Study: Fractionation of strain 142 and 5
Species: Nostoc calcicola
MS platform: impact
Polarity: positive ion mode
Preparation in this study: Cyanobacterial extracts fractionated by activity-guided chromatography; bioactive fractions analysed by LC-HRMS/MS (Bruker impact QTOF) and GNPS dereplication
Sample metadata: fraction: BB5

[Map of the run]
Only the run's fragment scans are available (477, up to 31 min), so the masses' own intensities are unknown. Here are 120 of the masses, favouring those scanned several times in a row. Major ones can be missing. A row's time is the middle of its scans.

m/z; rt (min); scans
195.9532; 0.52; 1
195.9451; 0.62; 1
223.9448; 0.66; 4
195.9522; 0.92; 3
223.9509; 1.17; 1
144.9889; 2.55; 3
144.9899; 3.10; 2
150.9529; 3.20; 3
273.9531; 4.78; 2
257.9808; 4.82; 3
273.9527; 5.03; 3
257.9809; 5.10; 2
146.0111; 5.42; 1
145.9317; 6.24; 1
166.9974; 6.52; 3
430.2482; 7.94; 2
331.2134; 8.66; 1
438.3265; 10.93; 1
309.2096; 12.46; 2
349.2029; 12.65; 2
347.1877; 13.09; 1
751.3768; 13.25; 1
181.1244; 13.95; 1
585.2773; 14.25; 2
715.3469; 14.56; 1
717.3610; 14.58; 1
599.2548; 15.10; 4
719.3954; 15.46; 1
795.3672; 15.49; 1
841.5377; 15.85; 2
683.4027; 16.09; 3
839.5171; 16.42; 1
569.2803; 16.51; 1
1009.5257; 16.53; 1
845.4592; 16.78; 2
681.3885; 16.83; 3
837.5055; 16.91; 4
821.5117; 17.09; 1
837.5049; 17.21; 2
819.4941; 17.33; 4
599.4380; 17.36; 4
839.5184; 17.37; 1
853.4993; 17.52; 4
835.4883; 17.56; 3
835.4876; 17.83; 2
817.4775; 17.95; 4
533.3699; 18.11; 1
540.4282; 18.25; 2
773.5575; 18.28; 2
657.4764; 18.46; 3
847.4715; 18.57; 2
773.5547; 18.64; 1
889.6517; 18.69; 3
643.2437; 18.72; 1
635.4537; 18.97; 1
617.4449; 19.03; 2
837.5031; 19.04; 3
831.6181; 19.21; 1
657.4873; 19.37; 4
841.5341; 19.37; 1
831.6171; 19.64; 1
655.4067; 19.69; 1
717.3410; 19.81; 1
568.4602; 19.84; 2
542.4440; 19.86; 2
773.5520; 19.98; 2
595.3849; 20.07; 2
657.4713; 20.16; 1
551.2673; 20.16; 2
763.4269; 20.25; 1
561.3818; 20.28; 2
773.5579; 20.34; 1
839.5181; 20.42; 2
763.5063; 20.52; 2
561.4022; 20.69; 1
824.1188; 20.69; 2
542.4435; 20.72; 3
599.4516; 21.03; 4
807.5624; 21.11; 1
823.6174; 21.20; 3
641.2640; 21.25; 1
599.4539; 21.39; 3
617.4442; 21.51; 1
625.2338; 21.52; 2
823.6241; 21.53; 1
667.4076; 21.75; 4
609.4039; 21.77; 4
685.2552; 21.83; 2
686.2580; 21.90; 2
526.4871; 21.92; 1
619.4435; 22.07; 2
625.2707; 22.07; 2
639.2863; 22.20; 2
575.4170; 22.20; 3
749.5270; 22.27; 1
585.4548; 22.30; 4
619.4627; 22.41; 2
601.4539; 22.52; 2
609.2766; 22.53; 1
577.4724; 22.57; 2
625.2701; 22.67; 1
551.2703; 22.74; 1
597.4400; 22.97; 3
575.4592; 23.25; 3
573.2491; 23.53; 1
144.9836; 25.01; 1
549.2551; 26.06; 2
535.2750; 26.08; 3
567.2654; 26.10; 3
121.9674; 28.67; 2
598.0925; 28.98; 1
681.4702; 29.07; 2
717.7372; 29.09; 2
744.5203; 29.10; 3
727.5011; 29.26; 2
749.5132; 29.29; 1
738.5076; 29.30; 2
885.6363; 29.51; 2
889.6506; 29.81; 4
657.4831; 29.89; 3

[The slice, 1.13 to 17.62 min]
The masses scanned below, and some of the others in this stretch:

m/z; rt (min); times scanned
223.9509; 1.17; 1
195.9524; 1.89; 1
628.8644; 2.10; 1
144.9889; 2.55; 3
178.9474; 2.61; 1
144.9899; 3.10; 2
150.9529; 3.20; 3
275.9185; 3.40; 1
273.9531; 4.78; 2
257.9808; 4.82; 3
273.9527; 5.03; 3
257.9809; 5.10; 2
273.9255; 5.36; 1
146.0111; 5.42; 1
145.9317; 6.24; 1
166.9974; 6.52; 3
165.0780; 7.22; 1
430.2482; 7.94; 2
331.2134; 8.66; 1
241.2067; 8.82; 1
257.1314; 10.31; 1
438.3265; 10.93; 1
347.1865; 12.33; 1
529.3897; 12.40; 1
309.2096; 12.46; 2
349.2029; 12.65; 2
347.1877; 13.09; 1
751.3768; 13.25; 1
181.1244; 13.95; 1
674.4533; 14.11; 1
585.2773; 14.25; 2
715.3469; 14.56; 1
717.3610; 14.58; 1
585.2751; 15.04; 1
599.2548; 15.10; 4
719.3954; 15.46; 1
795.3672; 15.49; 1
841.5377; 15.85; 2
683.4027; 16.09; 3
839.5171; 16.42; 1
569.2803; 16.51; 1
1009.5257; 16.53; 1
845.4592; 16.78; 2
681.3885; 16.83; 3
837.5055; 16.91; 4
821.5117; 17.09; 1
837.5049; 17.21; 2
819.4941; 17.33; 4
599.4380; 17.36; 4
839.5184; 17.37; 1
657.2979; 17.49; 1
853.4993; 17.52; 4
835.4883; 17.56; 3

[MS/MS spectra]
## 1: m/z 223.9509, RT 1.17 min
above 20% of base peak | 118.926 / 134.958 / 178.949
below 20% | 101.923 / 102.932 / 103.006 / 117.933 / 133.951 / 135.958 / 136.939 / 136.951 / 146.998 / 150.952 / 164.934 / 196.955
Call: Likely inorganic or metal-containing ion. Estimated probability 0.80.

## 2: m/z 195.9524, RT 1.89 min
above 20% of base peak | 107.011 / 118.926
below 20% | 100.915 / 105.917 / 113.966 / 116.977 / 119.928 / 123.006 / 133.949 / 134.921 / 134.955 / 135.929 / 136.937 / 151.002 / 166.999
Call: Likely inorganic or metal-containing ion. Estimated probability 0.80.

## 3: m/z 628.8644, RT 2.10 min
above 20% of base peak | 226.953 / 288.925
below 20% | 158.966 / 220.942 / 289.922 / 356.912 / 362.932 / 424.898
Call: Likely inorganic or metal-containing ion. Estimated probability 0.80.

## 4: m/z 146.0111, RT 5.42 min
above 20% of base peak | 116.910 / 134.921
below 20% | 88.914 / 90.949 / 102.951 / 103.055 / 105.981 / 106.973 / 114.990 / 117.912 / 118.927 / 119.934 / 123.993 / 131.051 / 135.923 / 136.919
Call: Likely inorganic or metal-containing ion. Estimated probability 0.80.

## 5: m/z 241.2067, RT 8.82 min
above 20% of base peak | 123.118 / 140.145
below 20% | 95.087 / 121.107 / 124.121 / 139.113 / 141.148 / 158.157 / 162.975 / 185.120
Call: Fragments with one fitting formula: 140.145 C9H18N+. No confident formula. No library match.

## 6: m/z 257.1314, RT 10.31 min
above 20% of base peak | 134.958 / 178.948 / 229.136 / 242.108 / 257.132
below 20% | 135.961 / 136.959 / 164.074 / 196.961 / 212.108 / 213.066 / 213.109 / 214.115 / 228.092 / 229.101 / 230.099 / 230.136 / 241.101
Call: Best ion formula, uncertain: C15H17N2O2+. This spectrum alone may not be enough to confirm it. Some main peaks are unassigned, so the spectrum may be mixed.

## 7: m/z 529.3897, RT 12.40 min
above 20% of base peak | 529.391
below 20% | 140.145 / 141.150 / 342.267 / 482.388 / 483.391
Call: Fragments with one fitting formula: 140.145 C9H18N+. Formula candidates: C28H53N2O7+ 0.11. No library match.

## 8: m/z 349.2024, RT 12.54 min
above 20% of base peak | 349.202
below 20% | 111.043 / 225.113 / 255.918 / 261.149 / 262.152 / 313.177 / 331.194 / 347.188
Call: Likely formula C18H30O5 ([M+Na]+, ion C18H30NaO5+). Estimated probability 0.96.
Chance of each structure for C18H30O5 [M+Na]+: CCC(O)C1CC(C=CC=CCCCCCCCC(=O)O)OO1 (9%) | not listed (91%)
Fragment ions: m/z 111.043 C4H8NaO2+ | m/z 331.194 C18H28NaO4+ | m/z 349.202 C18H30NaO5+ precursor

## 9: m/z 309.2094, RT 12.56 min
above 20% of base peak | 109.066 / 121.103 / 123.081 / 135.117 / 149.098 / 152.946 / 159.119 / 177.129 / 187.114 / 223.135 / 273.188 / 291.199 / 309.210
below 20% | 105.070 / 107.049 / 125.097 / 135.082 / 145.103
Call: Composition C18H29O4+; not identified further. Estimated probability 0.98.
Fragment ions: m/z 105.070 C8H9+ | m/z 107.049 C7H7O+ | m/z 109.066 C7H9O+ | m/z 121.103 C9H13+ | m/z 123.081 C8H11O+ | m/z 125.097 C8H13O+ | m/z 135.082 C9H11O+ | m/z 135.117 C10H15+ | m/z 145.103 C11H13+ | m/z 149.098 C10H13O+ | m/z 159.119 C12H15+ | m/z 177.129 C12H17O+ | m/z 223.135 C13H19O3+ | m/z 273.188 C18H25O2+ | m/z 291.199 C18H27O3+ | m/z 309.210 C18H29O4+ precursor

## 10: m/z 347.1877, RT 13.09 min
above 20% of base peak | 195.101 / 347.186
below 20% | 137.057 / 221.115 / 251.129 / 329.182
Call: Best ion formula, uncertain: C20H27O5+. Estimated probability 0.88.
Fragment ions: m/z 195.101 C11H15O3+ | m/z 251.129 C14H19O4+ | m/z 347.186 C20H27O5+ precursor

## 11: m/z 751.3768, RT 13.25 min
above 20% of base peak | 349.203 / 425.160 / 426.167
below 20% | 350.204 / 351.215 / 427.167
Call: Formula candidates: C42H55O12+ 0.10. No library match.

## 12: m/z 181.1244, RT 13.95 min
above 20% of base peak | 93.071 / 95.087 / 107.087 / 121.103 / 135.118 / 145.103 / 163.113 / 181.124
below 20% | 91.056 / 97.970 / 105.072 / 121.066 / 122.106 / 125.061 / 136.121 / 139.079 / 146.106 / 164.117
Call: Composition C11H17O2+; not identified further. Estimated probability 1.00.
Fragment ions: m/z 91.056 C7H7+ | m/z 93.071 C7H9+ | m/z 95.087 C7H11+ | m/z 105.072 C8H9+ | m/z 107.087 C8H11+ | m/z 121.066 C8H9O+ | m/z 121.103 C9H13+ | m/z 125.061 C7H9O2+ | m/z 135.118 C10H15+ | m/z 145.103 C11H13+ | m/z 163.113 C11H15O+ | m/z 181.124 C11H17O2+ precursor

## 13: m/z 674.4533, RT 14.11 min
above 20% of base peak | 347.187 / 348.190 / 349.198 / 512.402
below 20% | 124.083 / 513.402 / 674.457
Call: Neutral losses: C6H10O5 to 512.402. Formula candidates: C35H64NO11+ 0.23. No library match.

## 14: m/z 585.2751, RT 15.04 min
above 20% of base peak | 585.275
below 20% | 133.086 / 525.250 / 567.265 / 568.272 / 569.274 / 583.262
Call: Neutral losses: H2O to 567.265, C2H4O2 to 525.250. Formula candidates: C32H41O10+ 0.81; C25H46O13P+ 0.10. Top candidate: [M+H]+ of C32H40O10. Under C32H41O10+: fragments: 567.265 C32H39O9+, 525.250 C30H37O8+. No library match.

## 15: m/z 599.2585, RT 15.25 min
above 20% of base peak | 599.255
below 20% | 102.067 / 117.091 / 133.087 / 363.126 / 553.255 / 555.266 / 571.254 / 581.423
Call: Neutral losses: CO2 to 555.266, CH2O2 to 553.255. Formula candidates: C38H35N2O5+ 0.15. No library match.

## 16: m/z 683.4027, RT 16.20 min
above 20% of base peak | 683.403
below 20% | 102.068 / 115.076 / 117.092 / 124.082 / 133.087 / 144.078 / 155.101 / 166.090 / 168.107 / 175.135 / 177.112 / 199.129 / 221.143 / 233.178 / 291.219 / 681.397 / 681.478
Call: Best ion formula, uncertain: C31H64KO13+. Estimated probability 0.51.
Chance of each structure for C31H64O13 [M+K]+: CC(CO)OCC(C)OCC(C)OCC(C)OCC(C)OCC(C)OCC(C)OCCOCCOCCOCCOCCO (in silico) (8%) | CC(O)COC(C)COC(C)COC(C)COC(C)COC(C)COC(C)COCCOCCOCCOCCOCCO (in silico) (3%) | not listed (89%)
Fragment ions: m/z 115.076 C6H11O2+ | m/z 117.092 C6H13O2+ | m/z 291.219 C15H31O5+

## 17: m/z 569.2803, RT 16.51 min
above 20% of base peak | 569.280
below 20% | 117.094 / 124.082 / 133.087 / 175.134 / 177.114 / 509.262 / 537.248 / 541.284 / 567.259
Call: Neutral losses: CO to 541.284, C2H4O2 to 509.262. Fragments with one fitting formula: 117.094 C6H13O2+. No confident formula. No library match.

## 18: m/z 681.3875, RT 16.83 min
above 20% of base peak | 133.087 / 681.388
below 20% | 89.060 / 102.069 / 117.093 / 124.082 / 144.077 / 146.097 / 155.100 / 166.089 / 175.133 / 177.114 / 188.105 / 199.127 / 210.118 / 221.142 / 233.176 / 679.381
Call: Fragments with one fitting formula: 89.060 C4H9O2+. No confident formula. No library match.

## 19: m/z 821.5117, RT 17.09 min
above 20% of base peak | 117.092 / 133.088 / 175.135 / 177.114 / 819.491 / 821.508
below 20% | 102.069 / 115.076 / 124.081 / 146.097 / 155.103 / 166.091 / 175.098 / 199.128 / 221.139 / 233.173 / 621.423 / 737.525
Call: No confident formula. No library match.

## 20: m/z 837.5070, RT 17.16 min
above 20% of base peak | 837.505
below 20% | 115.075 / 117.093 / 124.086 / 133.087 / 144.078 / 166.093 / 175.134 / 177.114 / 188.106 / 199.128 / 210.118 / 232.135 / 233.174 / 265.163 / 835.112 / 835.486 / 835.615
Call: Fragments with one fitting formula: 117.093 C6H13O2+. No confident formula. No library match.

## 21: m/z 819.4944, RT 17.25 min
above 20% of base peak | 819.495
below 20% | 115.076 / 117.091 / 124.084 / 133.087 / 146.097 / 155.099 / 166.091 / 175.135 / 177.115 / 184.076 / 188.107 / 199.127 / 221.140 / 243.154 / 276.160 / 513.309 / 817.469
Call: No confident formula. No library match.

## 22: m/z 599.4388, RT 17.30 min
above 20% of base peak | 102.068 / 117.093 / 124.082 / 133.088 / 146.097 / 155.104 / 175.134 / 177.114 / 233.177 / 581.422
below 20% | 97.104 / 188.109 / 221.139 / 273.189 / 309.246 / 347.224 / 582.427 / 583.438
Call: [M+H]+ of C30H62O11; a weak lead is PPG (10), CC(O)COC(C)COC(C)COC(C)COC(C)COC(C)COC(C)COC(C)COC(C)COC(C)CO or something close to it. Estimated probability 0.57.
Fragment ions: m/z 117.093 C6H13O2+ | m/z 273.189 C18H25O2+ | m/z 309.246 C19H33O3+

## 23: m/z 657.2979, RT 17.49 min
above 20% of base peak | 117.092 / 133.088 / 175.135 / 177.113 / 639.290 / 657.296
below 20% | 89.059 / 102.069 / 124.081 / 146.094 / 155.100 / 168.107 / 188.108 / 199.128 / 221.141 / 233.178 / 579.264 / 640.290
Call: Neutral losses: H2O to 639.290. Fragments with one fitting formula: 89.059 C4H9O2+. No confident formula. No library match.

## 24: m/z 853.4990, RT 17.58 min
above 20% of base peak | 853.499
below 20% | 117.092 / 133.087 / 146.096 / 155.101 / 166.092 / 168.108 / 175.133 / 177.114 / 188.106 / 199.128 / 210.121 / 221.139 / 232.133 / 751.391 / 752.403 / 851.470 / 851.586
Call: No confident formula. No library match.

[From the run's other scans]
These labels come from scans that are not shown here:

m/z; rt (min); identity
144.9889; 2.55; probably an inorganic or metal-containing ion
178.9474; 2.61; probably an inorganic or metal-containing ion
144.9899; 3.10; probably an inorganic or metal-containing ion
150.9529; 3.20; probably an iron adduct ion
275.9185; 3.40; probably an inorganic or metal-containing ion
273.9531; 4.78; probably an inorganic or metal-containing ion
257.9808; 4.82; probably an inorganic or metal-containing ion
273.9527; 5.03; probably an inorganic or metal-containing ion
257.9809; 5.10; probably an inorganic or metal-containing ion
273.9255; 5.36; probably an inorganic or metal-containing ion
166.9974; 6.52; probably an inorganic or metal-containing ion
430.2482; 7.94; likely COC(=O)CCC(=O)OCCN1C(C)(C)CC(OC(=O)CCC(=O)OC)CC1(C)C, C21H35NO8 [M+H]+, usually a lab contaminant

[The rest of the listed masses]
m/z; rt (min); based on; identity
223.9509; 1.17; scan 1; probably an inorganic or metal-containing ion
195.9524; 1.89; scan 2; probably an inorganic or metal-containing ion
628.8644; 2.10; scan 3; probably an inorganic or metal-containing ion
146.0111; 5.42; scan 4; probably an inorganic or metal-containing ion
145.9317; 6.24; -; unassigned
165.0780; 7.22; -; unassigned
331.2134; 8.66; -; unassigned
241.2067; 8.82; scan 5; unassigned
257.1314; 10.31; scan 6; tentatively C15H17N2O2+ (the spectrum may be mixed)
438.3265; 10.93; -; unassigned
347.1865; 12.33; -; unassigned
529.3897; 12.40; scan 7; unassigned
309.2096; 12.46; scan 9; C18H29O4+
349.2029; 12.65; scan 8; probably C18H30O5 [M+Na]+
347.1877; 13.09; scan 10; tentatively C20H27O5+
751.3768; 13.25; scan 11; unassigned
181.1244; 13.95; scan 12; C11H17O2+
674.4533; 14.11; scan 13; unassigned
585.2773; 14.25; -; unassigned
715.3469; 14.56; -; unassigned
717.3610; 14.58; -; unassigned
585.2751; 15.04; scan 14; unassigned
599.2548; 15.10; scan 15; unassigned
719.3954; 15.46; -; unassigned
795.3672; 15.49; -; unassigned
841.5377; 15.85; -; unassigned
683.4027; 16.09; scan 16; tentatively C31H64KO13+
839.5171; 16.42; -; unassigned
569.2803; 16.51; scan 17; unassigned
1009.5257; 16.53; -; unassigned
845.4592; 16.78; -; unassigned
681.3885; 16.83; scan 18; unassigned
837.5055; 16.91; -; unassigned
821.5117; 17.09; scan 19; unassigned
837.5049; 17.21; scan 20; unassigned
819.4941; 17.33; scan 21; unassigned
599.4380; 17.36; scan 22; tentatively PPG (10) or an isomer, C30H62O11 [M+H]+, usually a lab contaminant
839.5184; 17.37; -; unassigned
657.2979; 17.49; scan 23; unassigned
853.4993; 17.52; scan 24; unassigned
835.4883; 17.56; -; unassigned